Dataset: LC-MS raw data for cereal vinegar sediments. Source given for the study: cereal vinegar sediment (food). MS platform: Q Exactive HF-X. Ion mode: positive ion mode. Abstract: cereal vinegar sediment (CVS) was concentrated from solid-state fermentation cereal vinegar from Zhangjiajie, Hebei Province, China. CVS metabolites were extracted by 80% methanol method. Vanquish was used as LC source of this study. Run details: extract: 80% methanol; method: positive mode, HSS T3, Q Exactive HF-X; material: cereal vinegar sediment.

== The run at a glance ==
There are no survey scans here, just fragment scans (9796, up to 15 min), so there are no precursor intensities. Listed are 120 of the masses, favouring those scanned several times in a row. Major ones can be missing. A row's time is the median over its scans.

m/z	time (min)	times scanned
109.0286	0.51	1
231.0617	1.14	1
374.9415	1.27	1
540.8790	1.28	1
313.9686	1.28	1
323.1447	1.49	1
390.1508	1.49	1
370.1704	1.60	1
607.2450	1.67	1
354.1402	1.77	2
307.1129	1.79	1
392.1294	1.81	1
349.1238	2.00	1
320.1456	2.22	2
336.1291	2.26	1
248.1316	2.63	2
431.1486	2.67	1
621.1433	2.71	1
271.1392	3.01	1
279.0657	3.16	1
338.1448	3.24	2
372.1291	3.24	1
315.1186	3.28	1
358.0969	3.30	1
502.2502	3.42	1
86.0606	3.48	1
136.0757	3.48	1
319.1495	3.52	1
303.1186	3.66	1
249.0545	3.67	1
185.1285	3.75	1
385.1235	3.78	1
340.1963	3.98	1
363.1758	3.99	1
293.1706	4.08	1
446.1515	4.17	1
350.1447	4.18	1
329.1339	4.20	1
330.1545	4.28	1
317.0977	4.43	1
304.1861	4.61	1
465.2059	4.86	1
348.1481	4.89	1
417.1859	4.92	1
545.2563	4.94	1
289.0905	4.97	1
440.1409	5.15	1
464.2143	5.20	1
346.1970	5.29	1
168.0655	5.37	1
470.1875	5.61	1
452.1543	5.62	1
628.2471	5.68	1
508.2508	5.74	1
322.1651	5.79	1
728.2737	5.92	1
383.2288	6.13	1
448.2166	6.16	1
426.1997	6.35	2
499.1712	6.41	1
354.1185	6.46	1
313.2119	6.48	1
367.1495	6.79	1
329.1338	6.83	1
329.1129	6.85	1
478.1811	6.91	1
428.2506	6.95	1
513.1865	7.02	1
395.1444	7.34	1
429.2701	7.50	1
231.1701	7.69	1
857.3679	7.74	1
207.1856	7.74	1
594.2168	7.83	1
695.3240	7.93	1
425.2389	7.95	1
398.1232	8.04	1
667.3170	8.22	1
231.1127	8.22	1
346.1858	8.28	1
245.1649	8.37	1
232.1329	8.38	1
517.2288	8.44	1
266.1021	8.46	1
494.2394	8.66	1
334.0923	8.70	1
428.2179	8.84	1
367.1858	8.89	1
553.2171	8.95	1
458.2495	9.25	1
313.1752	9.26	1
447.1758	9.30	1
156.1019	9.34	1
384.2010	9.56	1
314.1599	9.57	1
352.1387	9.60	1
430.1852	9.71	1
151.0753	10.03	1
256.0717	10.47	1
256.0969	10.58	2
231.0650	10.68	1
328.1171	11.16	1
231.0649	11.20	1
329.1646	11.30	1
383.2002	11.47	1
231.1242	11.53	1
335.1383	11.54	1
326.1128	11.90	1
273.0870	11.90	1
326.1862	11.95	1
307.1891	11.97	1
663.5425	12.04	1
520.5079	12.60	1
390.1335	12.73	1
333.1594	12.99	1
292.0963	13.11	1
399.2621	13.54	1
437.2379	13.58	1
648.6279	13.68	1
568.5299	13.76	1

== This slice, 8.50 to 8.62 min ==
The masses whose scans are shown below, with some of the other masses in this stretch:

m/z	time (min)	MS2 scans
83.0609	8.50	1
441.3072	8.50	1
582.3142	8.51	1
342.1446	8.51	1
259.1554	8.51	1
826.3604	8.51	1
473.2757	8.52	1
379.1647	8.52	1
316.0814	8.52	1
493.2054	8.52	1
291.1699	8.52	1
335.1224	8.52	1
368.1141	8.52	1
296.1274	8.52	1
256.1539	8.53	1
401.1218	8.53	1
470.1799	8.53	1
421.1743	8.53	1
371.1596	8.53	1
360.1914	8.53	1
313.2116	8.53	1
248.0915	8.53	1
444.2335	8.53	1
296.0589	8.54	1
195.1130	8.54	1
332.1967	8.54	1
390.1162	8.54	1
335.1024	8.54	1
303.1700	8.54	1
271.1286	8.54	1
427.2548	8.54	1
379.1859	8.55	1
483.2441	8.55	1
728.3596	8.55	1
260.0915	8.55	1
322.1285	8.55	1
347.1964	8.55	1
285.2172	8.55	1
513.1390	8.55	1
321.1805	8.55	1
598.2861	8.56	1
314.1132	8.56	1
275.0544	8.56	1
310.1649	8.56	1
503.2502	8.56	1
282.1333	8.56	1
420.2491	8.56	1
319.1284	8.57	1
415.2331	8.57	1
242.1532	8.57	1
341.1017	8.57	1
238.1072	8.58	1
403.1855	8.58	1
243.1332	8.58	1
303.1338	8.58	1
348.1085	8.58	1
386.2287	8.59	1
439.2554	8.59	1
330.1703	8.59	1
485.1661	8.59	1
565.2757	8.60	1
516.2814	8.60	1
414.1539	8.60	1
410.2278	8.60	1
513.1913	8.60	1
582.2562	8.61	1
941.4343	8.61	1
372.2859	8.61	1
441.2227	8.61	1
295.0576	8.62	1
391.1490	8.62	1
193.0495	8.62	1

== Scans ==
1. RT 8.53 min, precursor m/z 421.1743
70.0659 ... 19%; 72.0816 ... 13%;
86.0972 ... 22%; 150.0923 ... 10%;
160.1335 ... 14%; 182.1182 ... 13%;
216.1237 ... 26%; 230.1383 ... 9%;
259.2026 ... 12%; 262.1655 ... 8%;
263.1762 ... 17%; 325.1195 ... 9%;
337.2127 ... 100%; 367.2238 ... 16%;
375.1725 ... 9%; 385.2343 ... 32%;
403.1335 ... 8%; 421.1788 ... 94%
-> Small ions: 150.0923 C9H12NO+, 86.0972 C5H12N+, 72.0816 C4H10N+, 70.0659 C4H8N+. Commonly read as 86.0972 (leucine or isoleucine immonium), 70.0659 (proline immonium), though other structures fit.

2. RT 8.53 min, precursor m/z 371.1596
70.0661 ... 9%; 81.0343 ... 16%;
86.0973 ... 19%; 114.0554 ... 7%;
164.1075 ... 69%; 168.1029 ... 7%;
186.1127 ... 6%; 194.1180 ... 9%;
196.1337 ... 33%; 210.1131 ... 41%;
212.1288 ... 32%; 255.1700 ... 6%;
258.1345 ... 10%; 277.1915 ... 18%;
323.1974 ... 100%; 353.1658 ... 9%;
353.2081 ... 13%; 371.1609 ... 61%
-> Tentative composition C20H23N2O5+. This ion alone may not settle the call. Confidence 0.56.
Assigned peaks:
- 371.1609: C20H23N2O5+ precursor
- 212.1288: C11H18NO3+ loss of C9H5NO2
- 210.1131: C11H16NO3+ loss of C9H7NO2
- 196.1337: C11H18NO2+ loss of C9H5NO3
- 194.1180: C11H16NO2+ loss of C9H7NO3
- 186.1127: C9H16NO3+ loss of C11H7NO2
- 168.1029: C9H14NO2+
- 164.1075: C10H14NO+
- 114.0554: C5H8NO2+
- 86.0973: C5H12N+
- 81.0343: C5H5O+
- 70.0661: C4H8N+

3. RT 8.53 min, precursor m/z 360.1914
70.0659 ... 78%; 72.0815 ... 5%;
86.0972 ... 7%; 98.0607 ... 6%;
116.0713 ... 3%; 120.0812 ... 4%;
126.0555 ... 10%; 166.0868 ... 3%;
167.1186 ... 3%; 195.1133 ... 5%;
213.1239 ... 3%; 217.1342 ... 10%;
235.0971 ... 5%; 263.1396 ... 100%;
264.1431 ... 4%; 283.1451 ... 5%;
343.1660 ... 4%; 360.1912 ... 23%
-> Ion formula C19H26N3O4+; adduct and structure open. Confidence 1.00. Class: Polypeptides.
Assigned peaks:
- 360.1912: C19H26N3O4+ precursor
- 283.1451: C17H19N2O2+ loss of C2H7NO2
- 263.1396: C14H19N2O3+ loss of C5H7NO
- 235.0971: C13H15O4+ loss of C6H11N3
- 217.1342: C13H17N2O+ loss of C6H9NO3
- 195.1133: C10H15N2O2+ loss of C9H11NO2
- 126.0555: C6H8NO2+
- 98.0607: C5H8NO+
- 86.0972: C5H12N+
- 72.0815: C4H10N+
- 70.0659: C4H8N+

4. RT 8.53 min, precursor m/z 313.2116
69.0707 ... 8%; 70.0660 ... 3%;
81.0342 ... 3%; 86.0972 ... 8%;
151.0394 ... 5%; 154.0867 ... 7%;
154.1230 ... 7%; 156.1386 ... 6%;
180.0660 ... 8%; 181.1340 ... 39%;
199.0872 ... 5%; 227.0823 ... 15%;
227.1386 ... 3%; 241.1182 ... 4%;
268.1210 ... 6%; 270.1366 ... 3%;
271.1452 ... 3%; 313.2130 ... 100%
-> Tentative composition C16H29N2O4+. Confidence 0.56.
Assigned peaks:
- 313.2130: C16H29N2O4+ precursor
- 181.1340: C10H17N2O+ loss of C6H12O3
- 156.1386: C9H18NO+ loss of C7H11NO3
- 154.1230: C9H16NO+ loss of C7H13NO3
- 154.0867: C8H12NO2+ loss of C8H17NO2
- 151.0394: C8H7O3+
- 86.0972: C5H12N+
- 81.0342: C5H5O+
- 70.0660: C4H8N+
- 69.0707: C5H9+

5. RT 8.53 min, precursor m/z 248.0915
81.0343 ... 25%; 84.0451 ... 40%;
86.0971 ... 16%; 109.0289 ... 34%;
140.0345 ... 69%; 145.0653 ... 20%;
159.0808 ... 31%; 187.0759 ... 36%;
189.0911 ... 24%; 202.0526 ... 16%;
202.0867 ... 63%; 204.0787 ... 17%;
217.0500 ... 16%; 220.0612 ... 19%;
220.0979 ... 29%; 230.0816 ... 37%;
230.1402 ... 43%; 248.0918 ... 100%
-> C13H14NO4+; most likely C13H13NO4 as [M+H]+. No structure assigned. Confidence 0.71.
Assigned peaks:
- 248.0918: C13H14NO4+ precursor
- 230.0816: C13H12NO3+ loss of H2O
- 220.0979: C12H14NO3+ loss of CO
- 220.0612: C11H10NO4+ loss of C2H4
- 217.0500: C12H9O4+ loss of CH5N
- 204.0787: C12H12O3+•
- 202.0867: C12H12NO2+ loss of CH2O2
- 189.0911: C12H13O2+ loss of CHNO2
- 187.0759: C12H11O2+ loss of CH3NO2
- 159.0808: C11H11O+ loss of C2H3NO3
- 145.0653: C10H9O+ loss of C3H5NO3
- 140.0345: C6H6NO3+ loss of C7H8O
- 109.0289: C6H5O2+ loss of C7H9NO2
- 84.0451: C4H6NO+ loss of C9H8O3
- 81.0343: C5H5O+ loss of C8H9NO3

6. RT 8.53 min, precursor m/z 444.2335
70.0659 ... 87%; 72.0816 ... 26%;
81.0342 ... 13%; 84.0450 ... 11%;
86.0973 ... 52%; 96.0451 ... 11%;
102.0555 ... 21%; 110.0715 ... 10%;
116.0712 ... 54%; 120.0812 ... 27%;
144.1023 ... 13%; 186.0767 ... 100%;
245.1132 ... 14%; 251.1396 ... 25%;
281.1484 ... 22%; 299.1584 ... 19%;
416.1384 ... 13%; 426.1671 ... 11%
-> Small ions: 144.1023 C7H14NO2+, 120.0812 C8H10N+, 116.0712 C5H10NO2+, 110.0715 C5H8N3+, 102.0555 C4H8NO2+, 96.0451 C5H6NO+, 86.0973 C5H12N+, 84.0450 C4H6NO+, 81.0342 C5H5O+, 72.0816 C4H10N+, 70.0659 C4H8N+. Commonly read as 120.0812 (phenylalanine immonium), 86.0973 (leucine or isoleucine immonium), 70.0659 (proline immonium), though other structures fit. Ranked ion formulas (unconfirmed): C20H34N3O8+, score 0.34.

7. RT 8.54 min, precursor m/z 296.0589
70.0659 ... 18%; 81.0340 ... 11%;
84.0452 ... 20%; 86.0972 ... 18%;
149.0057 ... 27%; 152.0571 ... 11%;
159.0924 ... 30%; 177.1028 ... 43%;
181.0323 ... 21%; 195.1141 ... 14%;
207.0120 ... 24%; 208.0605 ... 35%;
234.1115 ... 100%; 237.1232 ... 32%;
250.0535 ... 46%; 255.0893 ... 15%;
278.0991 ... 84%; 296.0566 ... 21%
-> Small ions: 86.0972 C5H12N+, 84.0452 C4H6NO+, 81.0340 C5H5O+, 70.0659 C4H8N+. Commonly read as 86.0972 (leucine or isoleucine immonium), 84.0452 (glutamate or glutamine fragment), 70.0659 (proline immonium), though other structures fit.

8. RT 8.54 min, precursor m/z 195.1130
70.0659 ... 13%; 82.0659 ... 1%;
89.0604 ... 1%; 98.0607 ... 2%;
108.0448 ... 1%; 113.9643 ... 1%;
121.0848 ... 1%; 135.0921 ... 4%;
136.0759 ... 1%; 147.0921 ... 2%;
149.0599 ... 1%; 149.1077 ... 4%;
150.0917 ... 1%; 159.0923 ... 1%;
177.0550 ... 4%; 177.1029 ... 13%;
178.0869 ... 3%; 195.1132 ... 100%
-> Ion formula C10H15N2O2+; adduct and structure open. Confidence 0.99.
Chance of each structure for C10H14N2O2 [M+H]+:
- O=C1C2CCCN2C(=O)C2CCCN12: 0.29
- Laccarin, CC(O)=C1C(O)=NC2C1=NCCC2C: 0.06
- other: 0.65
Assigned peaks:
- 195.1132: C10H15N2O2+ precursor
- 178.0869: C10H12NO2+ loss of NH3
- 177.1029: C10H13N2O+ loss of H2O
- 159.0923: C10H11N2+ loss of 2 H2O
- 150.0917: C9H12NO+ loss of CH3NO
- 149.1077: C9H13N2+ loss of CH2O2
- 149.0599: C9H9O2+ loss of CH6N2
- 147.0921: C9H11N2+ loss of CH4O2
- 136.0759: C8H10NO+ loss of C2H5NO
- 135.0921: C8H11N2+ loss of C2H4O2
- 108.0448: C6H6NO+ loss of C4H9NO
- 98.0607: C5H8NO+ loss of C5H7NO
- 82.0659: C5H8N+ loss of C5H7NO2
- 70.0659: C4H8N+ loss of C6H7NO2

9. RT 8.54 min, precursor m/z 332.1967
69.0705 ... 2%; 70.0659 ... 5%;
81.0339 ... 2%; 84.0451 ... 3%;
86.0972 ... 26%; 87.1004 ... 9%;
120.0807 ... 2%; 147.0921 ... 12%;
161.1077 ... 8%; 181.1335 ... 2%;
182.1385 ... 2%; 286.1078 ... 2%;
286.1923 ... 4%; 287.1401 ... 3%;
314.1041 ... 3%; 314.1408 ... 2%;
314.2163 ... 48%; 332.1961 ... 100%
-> Small ions: 161.1077 C10H13N2+, 147.0921 C9H11N2+, 86.0972 C5H12N+, 84.0451 C4H6NO+, 70.0659 C4H8N+. Commonly read as 86.0972 (leucine or isoleucine immonium), though other structures fit.

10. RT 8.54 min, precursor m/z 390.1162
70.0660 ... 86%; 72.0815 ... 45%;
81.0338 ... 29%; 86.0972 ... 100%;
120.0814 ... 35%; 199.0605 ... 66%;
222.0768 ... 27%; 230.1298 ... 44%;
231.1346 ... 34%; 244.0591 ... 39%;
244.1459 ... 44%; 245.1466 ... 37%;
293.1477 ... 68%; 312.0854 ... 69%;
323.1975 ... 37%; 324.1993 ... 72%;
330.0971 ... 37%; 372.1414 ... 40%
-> Tentative composition C17H21NNaO8+. This ion alone may not settle the call. Confidence 0.83.
Assigned peaks:
- 330.0971: C15H17NNaO6+ loss of C2H4O2
- 312.0854: C15H15NNaO5+ loss of C2H6O3
- 244.0591: C11H11NNaO4+ loss of C6H10O4
- 222.0768: C11H12NO4+ loss of C6H9NaO4
- 199.0605: C9H11O5+ loss of C8H10NNaO3
- 120.0814: C8H10N+
- 86.0972: C5H12N+
- 81.0338: C5H5O+
- 72.0815: C4H10N+
- 70.0660: C4H8N+

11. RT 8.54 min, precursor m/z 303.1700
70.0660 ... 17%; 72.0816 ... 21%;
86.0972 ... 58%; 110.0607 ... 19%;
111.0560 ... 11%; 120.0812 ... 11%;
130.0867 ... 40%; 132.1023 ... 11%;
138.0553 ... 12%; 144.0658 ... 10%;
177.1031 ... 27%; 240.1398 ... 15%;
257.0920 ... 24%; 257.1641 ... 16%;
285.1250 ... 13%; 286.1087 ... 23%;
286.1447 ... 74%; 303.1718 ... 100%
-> Ion formula C17H23N2O3+; adduct and structure open. Confidence 0.95.
Assigned peaks:
- 303.1718: C17H23N2O3+ precursor
- 286.1447: C17H20NO3+ loss of NH3
- 240.1398: C16H18NO+ loss of CH5NO2
- 177.1031: C10H13N2O+ loss of C7H10O2
- 144.0658: C6H10NO3+ loss of C11H13N
- 138.0553: C7H8NO2+ loss of C10H15NO
- 132.1023: C6H14NO2+ loss of C11H9NO
- 130.0867: C6H12NO2+ loss of C11H11NO
- 120.0812: C8H10N+ loss of C9H13NO3
- 111.0560: C5H7N2O+ loss of C12H16O2
- 110.0607: C6H8NO+ loss of C11H15NO2
- 86.0972: C5H12N+
- 72.0816: C4H10N+
- 70.0660: C4H8N+

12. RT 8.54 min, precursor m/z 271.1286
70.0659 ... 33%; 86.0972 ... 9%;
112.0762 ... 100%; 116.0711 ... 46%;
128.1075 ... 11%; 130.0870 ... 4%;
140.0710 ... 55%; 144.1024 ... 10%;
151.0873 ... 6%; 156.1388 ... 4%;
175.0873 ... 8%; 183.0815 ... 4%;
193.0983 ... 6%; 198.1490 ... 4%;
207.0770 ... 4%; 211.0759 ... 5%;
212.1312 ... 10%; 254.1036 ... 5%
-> C12H19N2O5+; most likely C12H18N2O5 as [M+H]+. No structure assigned. Confidence 0.98. Class: Carboxylic acids and derivatives.
Assigned peaks:
- 254.1036: C12H16NO5+ loss of NH3
- 207.0770: C10H11N2O3+
- 193.0983: C10H13N2O2+ loss of C2H6O3
- 175.0873: C10H11N2O+
- 156.1388: C9H18NO+ loss of C3HNO4
- 151.0873: C8H11N2O+ loss of C4H8O4
- 144.1024: C7H14NO2+ loss of C5H5NO3
- 140.0710: C7H10NO2+ loss of C5H9NO3
- 130.0870: C6H12NO2+ loss of C6H7NO3
- 128.1075: C7H14NO+ loss of C5H5NO4
- 116.0711: C5H10NO2+ loss of C7H9NO3
- 112.0762: C6H10NO+ loss of C6H9NO4
- 86.0972: C5H12N+ loss of C7H7NO5
- 70.0659: C4H8N+

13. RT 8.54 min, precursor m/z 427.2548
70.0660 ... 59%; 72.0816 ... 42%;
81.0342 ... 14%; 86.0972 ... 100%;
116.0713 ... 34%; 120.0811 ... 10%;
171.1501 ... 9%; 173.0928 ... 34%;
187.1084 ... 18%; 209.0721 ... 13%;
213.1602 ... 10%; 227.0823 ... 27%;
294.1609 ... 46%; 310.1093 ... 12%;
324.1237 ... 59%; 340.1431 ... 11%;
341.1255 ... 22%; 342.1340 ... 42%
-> Ion formula C20H35N4O6+; adduct and structure open. This ion alone may not settle the call. Confidence 0.92.
Assigned peaks:
- 294.1609: C18H20N3O+
- 227.0823: C13H11N2O2+
- 213.1602: C11H21N2O2+
- 209.0721: C13H9N2O+
- 187.1084: C8H15N2O3+
- 173.0928: C7H13N2O3+
- 171.1501: C9H19N2O+
- 120.0811: C8H10N+
- 116.0713: C5H10NO2+
- 86.0972: C5H12N+
- 81.0342: C5H5O+
- 72.0816: C4H10N+
- 70.0660: C4H8N+

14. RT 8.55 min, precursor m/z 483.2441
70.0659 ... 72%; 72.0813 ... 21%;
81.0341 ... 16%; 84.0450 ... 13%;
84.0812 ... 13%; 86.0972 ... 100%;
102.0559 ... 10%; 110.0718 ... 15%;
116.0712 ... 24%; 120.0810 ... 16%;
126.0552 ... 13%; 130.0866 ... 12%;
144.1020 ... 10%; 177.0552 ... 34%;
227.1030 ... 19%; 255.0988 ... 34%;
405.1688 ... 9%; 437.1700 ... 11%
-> Small ions: 130.0866 C6H12NO2+, 126.0552 C6H8NO2+, 120.0810 C8H10N+, 116.0712 C5H10NO2+, 110.0718 C5H8N3+, 102.0559 C4H8NO2+, 86.0972 C5H12N+, 84.0812 C5H10N+, 84.0450 C4H6NO+, 81.0341 C5H5O+, 72.0813 C4H10N+, 70.0659 C4H8N+. Commonly read as 120.0810 (phenylalanine immonium), 110.0718 (histidine immonium), 86.0972 (leucine or isoleucine immonium), though other structures fit.

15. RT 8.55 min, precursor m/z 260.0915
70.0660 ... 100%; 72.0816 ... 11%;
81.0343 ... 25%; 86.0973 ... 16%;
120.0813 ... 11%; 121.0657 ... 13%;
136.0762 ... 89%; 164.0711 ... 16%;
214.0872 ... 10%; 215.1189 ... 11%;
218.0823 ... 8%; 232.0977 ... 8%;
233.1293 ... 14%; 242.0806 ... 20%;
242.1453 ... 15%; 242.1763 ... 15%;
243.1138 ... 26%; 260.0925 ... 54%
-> C14H14NO4+; most likely C14H13NO4 as [M+H]+. No structure assigned. Confidence 0.84.
Assigned peaks:
- 260.0925: C14H14NO4+ precursor
- 232.0977: C13H14NO3+ loss of CO
- 218.0823: C12H12NO3+ loss of C2H2O
- 214.0872: C13H12NO2+ loss of CH2O2
- 164.0711: C9H10NO2+ loss of C5H4O2
- 136.0762: C8H10NO+ loss of C6H4O3
- 121.0657: C8H9O+ loss of C6H5NO3
- 120.0813: C8H10N+ loss of C6H4O4
- 81.0343: C5H5O+ loss of C9H9NO3
- 70.0660: C4H8N+ loss of C10H6O4

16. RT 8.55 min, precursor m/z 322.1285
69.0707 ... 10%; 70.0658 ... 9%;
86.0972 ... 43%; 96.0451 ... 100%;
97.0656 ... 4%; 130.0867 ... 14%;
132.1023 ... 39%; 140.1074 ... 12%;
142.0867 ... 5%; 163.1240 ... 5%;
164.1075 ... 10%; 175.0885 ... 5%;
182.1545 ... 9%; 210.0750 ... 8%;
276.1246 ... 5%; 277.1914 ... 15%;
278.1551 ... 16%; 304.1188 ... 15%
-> C16H20NO6+; most likely C16H19NO6 as [M+H]+. No structure assigned. Confidence 0.85.
Assigned peaks:
- 304.1188: C16H18NO5+ loss of H2O
- 276.1246: C15H18NO4+ loss of CH2O2
- 164.1075: C10H14NO+ loss of C6H6O5
- 142.0867: C7H12NO2+ loss of C9H8O4
- 140.1074: C8H14NO+ loss of C8H6O5
- 132.1023: C6H14NO2+ loss of C10H6O4
- 130.0867: C6H12NO2+ loss of C10H8O4
- 97.0656: C6H9O+
- 96.0451: C5H6NO+
- 86.0972: C5H12N+
- 70.0658: C4H8N+
- 69.0707: C5H9+

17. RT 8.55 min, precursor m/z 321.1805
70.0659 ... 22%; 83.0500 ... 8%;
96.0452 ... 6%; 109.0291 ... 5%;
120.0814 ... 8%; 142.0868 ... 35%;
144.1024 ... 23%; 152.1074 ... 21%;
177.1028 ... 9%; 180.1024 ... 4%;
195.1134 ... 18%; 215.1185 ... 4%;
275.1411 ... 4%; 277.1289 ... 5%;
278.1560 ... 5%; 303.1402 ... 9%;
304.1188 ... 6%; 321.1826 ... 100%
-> Ion formula C17H25N2O4+; adduct and structure open. This ion alone may not settle the call. Confidence 0.92.
Assigned peaks:
- 321.1826: C17H25N2O4+ precursor
- 275.1411: C15H19N2O3+ loss of C2H6O
- 215.1185: C13H15N2O+ loss of C4H10O3
- 195.1134: C10H15N2O2+ loss of C7H10O2
- 180.1024: C10H14NO2+ loss of C7H11NO2
- 177.1028: C10H13N2O+ loss of C7H12O3
- 152.1074: C9H14NO+ loss of C8H11NO3
- 144.1024: C7H14NO2+ loss of C10H11NO2
- 142.0868: C7H12NO2+ loss of C10H13NO2
- 120.0814: C8H10N+
- 109.0291: C6H5O2+
- 96.0452: C5H6NO+
- 83.0500: C5H7O+
- 70.0659: C4H8N+

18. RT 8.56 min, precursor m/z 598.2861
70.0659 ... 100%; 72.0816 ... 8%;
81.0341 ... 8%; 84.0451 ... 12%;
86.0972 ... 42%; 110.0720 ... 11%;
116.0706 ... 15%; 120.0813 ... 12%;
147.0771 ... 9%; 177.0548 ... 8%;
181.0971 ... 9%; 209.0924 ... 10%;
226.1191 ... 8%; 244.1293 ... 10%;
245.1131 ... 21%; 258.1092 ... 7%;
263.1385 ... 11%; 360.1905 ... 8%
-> Tentative composition C30H40N5O8+. Confidence 0.57.
Assigned peaks:
- 258.1092: C10H16N3O5+
- 245.1131: C8H15N5O4+•
- 244.1293: C10H18N3O4+
- 226.1191: C10H16N3O3+
- 209.0924: C10H13N2O3+
- 181.0971: C9H13N2O2+
- 177.0548: C10H9O3+
- 147.0771: C5H11N2O3+
- 120.0813: C8H10N+
- 116.0706: C5H10NO2+
- 110.0720: C5H8N3+
- 86.0972: C5H12N+
- 84.0451: C4H6NO+
- 81.0341: C5H5O+
- 72.0816: C4H10N+
- 70.0659: C4H8N+

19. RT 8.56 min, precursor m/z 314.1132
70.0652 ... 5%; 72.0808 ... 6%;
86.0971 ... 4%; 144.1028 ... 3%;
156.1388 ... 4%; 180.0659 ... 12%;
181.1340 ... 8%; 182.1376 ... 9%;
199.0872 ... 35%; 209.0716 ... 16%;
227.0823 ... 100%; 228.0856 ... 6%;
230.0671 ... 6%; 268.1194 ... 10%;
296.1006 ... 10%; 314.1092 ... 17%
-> C16H16N3O4+; most likely C16H15N3O4 as [M+H]+. No structure assigned. Confidence 0.91.
Chance of each structure for C16H15N3O4 [M+H]+:
- Cc1nc(C(=O)NC(CO)C(=O)O)cc2c1[nH]c1ccccc12 (in silico): 0.17
- other: 0.83
Assigned peaks:
- 227.0823: C13H11N2O2+ loss of C3H5NO2
- 209.0716: C13H9N2O+ loss of C3H7NO3
- 199.0872: C12H11N2O+ loss of C4H5NO3
- 180.0659: C9H10NO3+ loss of C7H6N2O
- 72.0808: C4H10N+
- 70.0652: C4H8N+

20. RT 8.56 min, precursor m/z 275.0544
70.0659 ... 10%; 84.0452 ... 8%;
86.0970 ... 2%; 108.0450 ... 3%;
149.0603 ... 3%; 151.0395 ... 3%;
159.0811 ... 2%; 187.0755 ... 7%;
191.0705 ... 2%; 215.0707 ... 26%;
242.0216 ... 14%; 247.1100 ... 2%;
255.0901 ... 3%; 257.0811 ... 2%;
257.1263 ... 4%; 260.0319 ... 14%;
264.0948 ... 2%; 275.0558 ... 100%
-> Probably not a sample metabolite as such: calcium adduct ion, CaC8H15N2O6+. Confidence 0.61.

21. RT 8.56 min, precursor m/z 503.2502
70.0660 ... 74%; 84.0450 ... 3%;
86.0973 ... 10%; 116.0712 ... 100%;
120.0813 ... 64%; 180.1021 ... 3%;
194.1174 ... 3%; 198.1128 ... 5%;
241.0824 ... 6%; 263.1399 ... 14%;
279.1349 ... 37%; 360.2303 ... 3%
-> C25H35N4O7+; most likely C25H34N4O7 as [M+H]+. No structure assigned. Confidence 0.95.
Assigned peaks:
- 279.1349: C14H19N2O4+
- 263.1399: C14H19N2O3+
- 241.0824: C10H13N2O5+
- 198.1128: C10H16NO3+
- 120.0813: C8H10N+
- 116.0712: C5H10NO2+
- 86.0973: C5H12N+
- 70.0660: C4H8N+

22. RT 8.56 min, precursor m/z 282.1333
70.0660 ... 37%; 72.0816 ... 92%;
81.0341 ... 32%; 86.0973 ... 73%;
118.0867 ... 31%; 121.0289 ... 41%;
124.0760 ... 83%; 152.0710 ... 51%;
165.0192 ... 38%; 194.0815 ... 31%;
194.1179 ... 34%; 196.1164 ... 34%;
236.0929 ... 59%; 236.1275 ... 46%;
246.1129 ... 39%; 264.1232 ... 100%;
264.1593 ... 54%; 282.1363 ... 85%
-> C14H20NO5+; most likely C14H19NO5 as [M+H]+. No structure assigned. Confidence 0.96. Class: Carboxylic acids and derivatives.
Assigned peaks:
- 282.1363: C14H20NO5+ precursor
- 264.1232: C14H18NO4+ loss of H2O
- 246.1129: C14H16NO3+ loss of 2 H2O
- 236.0929: C12H14NO4+ loss of C2H6O
- 194.1179: C11H16NO2+ loss of C3H4O3
- 194.0815: C10H12NO3+ loss of C4H8O2
- 165.0192: C8H5O4+ loss of C6H15NO
- 152.0710: C8H10NO2+ loss of C6H10O3
- 124.0760: C7H10NO+ loss of C7H10O4
- 121.0289: C7H5O2+ loss of C7H15NO3
- 118.0867: C5H12NO2+ loss of C9H8O3
- 86.0973: C5H12N+ loss of C9H8O5
- 81.0341: C5H5O+
- 72.0816: C4H10N+
- 70.0660: C4H8N+

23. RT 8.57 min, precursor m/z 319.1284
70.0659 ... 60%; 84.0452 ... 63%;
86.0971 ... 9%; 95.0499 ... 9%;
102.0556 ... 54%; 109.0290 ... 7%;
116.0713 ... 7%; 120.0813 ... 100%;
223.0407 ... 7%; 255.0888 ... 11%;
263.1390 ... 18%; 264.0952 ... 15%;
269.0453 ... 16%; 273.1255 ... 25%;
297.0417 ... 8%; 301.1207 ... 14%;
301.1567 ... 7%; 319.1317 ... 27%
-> C16H19N2O5+; most likely C16H18N2O5 as [M+H]+. No structure assigned. Confidence 0.76. Class: Carboxylic acids and derivatives.
Assigned peaks:
- 319.1317: C16H19N2O5+ precursor
- 301.1207: C16H17N2O4+ loss of H2O
- 273.1255: C15H17N2O3+ loss of CH2O2
- 120.0813: C8H10N+ loss of C8H9NO5
- 116.0713: C5H10NO2+
- 109.0290: C6H5O2+
- 102.0556: C4H8NO2+
- 95.0499: C6H7O+
- 86.0971: C5H12N+
- 84.0452: C4H6NO+
- 70.0659: C4H8N+

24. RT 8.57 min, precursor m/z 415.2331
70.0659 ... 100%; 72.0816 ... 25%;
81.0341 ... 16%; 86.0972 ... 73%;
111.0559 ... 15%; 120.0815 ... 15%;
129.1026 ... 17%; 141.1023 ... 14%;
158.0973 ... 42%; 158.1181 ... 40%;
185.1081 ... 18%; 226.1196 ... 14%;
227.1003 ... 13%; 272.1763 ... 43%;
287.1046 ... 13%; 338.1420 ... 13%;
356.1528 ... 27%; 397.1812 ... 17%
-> Small ions: 158.1181 C8H16NO2+, 158.0973 C11H12N+, 129.1026 C6H13N2O+, 120.0815 C8H10N+, 111.0559 C5H7N2O+, 86.0972 C5H12N+, 81.0341 C5H5O+, 72.0816 C4H10N+, 70.0659 C4H8N+. Commonly read as 86.0972 (leucine or isoleucine immonium), 70.0659 (proline immonium), though other structures fit.

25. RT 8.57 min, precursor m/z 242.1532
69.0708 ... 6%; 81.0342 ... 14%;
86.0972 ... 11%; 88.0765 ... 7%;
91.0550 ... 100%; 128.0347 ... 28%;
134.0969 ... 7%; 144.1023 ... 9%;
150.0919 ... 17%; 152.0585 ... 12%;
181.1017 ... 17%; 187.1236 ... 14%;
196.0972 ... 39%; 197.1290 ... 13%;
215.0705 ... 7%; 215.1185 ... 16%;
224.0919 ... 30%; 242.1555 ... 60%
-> Ion formula C16H20NO+; adduct and structure open. Confidence 0.92. Class: Benzene and substituted derivatives.
Assigned peaks:
- 242.1555: C16H20NO+ precursor
- 181.1017: C14H13+ loss of C2H7NO
- 150.0919: C9H12NO+ loss of C7H8
- 134.0969: C9H12N+ loss of C7H8O
- 91.0550: C7H7+ loss of C9H13NO
- 88.0765: C4H10NO+ loss of C12H10
- 86.0972: C5H12N+ loss of C11H8O
- 81.0342: C5H5O+ loss of C11H15N
- 69.0708: C5H9+ loss of C11H11NO

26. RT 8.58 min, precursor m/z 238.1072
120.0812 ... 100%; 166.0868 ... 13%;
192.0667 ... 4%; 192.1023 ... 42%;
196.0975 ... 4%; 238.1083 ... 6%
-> Ion formula C12H16NO4+; adduct and structure open. Confidence 1.00. Class: Carboxylic acids and derivatives.
Assigned peaks:
- 238.1083: C12H16NO4+ precursor
- 192.1023: C11H14NO2+ loss of CH2O2
- 166.0868: C9H12NO2+ loss of C3H4O2
- 120.0812: C8H10N+ loss of C4H6O4

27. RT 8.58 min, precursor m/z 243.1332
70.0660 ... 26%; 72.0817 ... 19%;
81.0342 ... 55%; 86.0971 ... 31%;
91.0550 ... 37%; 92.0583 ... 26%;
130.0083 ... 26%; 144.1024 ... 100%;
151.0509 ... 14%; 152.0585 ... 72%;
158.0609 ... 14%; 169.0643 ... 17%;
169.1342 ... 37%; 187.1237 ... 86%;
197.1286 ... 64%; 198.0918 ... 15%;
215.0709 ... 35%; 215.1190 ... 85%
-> C11H19N2O4+; most likely C11H18N2O4 as [M+H]+. No structure assigned. Confidence 0.94.
Assigned peaks:
- 197.1286: C10H17N2O2+ loss of CH2O2
- 169.1342: C9H17N2O+ loss of C2H2O3
- 158.0609: C10H8NO+
- 152.0585: C7H8N2O2+•
- 144.1024: C7H14NO2+ loss of C4H5NO2
- 91.0550: C7H7+ loss of C4H12N2O4
- 86.0971: C5H12N+ loss of C6H7NO4
- 81.0342: C5H5O+ loss of C6H14N2O3
- 72.0817: C4H10N+ loss of C7H9NO4
- 70.0660: C4H8N+ loss of C7H11NO4

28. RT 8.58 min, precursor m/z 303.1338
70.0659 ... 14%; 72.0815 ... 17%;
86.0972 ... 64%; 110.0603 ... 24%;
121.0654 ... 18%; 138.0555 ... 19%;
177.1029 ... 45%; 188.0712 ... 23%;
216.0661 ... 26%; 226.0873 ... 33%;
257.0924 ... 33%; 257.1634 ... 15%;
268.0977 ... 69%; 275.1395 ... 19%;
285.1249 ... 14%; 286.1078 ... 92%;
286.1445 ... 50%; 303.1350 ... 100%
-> Ion formula C16H19N2O4+; adduct and structure open. Confidence 0.99.
Assigned peaks:
- 303.1350: C16H19N2O4+ precursor
- 286.1078: C16H16NO4+ loss of NH3
- 285.1249: C16H17N2O3+ loss of H2O
- 275.1395: C15H19N2O3+ loss of CO
- 268.0977: C16H14NO3+ loss of H2O + NH3
- 257.0924: C14H13N2O3+ loss of C2H6O
- 226.0873: C14H12NO2+ loss of C2H7NO2
- 216.0661: C12H10NO3+ loss of C4H9NO
- 188.0712: C11H10NO2+ loss of C5H9NO2
- 177.1029: C10H13N2O+ loss of C6H6O3
- 138.0555: C7H8NO2+ loss of C9H11NO2
- 121.0654: C8H9O+ loss of C8H10N2O3
- 110.0603: C6H8NO+ loss of C10H11NO3
- 86.0972: C5H12N+
- 72.0815: C4H10N+
- 70.0659: C4H8N+

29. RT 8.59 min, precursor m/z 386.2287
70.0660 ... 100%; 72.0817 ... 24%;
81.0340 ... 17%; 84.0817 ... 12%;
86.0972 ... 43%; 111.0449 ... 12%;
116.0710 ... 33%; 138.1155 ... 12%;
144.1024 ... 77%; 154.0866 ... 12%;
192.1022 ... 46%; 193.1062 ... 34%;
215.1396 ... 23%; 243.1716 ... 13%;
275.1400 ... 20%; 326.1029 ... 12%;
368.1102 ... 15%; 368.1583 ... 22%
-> C18H32N3O6+; most likely C18H31N3O6 as [M+H]+. No structure assigned. Confidence 0.95.
Assigned peaks:
- 275.1400: C15H19N2O3+
- 243.1716: C12H23N2O3+ loss of C6H9NO3
- 215.1396: C10H19N2O3+ loss of C8H13NO3
- 192.1022: C11H14NO2+ loss of C7H18N2O4
- 154.0866: C8H12NO2+
- 144.1024: C7H14NO2+
- 116.0710: C5H10NO2+
- 111.0449: C6H7O2+
- 86.0972: C5H12N+
- 84.0817: C5H10N+
- 81.0340: C5H5O+
- 72.0817: C4H10N+
- 70.0660: C4H8N+

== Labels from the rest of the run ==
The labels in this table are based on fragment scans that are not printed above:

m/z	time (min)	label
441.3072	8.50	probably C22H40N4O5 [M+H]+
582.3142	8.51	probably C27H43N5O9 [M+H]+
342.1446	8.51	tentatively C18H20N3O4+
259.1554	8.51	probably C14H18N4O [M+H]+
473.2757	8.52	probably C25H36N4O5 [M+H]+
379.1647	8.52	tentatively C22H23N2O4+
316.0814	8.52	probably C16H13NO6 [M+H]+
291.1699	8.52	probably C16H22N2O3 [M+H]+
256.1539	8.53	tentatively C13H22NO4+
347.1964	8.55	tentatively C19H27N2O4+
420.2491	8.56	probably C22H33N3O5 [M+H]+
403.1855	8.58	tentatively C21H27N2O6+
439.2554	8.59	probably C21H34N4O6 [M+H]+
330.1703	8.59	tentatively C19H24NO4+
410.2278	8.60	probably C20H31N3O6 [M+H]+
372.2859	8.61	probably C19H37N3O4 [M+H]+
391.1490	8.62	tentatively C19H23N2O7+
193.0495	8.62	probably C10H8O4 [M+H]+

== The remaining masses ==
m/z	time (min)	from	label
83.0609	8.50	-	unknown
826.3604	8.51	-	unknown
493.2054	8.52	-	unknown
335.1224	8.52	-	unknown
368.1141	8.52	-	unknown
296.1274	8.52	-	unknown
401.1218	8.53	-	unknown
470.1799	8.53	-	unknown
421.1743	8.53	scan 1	unknown
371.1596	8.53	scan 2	tentatively C20H23N2O5+
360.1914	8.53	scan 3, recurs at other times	C19H26N3O4+ (perhaps background, or a peak's tail)
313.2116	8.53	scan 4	tentatively C16H29N2O4+
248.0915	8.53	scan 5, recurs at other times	probably C13H13NO4 [M+H]+ (perhaps background, or a peak's tail)
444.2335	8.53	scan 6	unknown
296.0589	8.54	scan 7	unknown
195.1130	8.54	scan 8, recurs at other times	C10H15N2O2+ (perhaps background, or a peak's tail)
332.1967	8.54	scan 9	unknown
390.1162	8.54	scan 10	tentatively C17H21NNaO8+
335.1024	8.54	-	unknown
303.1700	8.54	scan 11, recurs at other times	C17H23N2O3+ (perhaps background, or a peak's tail)
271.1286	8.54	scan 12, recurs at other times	probably C12H18N2O5 [M+H]+ (perhaps background, or a peak's tail)
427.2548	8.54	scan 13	probably C20H35N4O6+
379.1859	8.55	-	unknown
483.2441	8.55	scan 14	unknown
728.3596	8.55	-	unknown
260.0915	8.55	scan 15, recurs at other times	probably C14H13NO4 [M+H]+ (perhaps background, or a peak's tail)
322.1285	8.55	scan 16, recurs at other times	probably C16H19NO6 [M+H]+ (perhaps background, or a peak's tail)
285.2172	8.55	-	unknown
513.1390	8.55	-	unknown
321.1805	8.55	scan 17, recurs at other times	probably C17H25N2O4+ (perhaps background, or a peak's tail)
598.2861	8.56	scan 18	tentatively C30H40N5O8+
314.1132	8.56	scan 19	probably C16H15N3O4 [M+H]+
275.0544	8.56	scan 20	probably a calcium adduct ion
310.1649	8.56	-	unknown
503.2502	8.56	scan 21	probably C25H34N4O7 [M+H]+
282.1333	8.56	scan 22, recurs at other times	probably C14H19NO5 [M+H]+ (perhaps background, or a peak's tail)
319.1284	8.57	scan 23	probably C16H18N2O5 [M+H]+
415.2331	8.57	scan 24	unknown
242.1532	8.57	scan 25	C16H20NO+
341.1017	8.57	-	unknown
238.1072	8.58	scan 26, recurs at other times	C12H16NO4+ (perhaps background, or a peak's tail)
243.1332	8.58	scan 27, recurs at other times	probably C11H18N2O4 [M+H]+ (perhaps background, or a peak's tail)
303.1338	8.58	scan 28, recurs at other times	C16H19N2O4+ (perhaps background, or a peak's tail)
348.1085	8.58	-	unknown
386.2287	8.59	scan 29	probably C18H31N3O6 [M+H]+
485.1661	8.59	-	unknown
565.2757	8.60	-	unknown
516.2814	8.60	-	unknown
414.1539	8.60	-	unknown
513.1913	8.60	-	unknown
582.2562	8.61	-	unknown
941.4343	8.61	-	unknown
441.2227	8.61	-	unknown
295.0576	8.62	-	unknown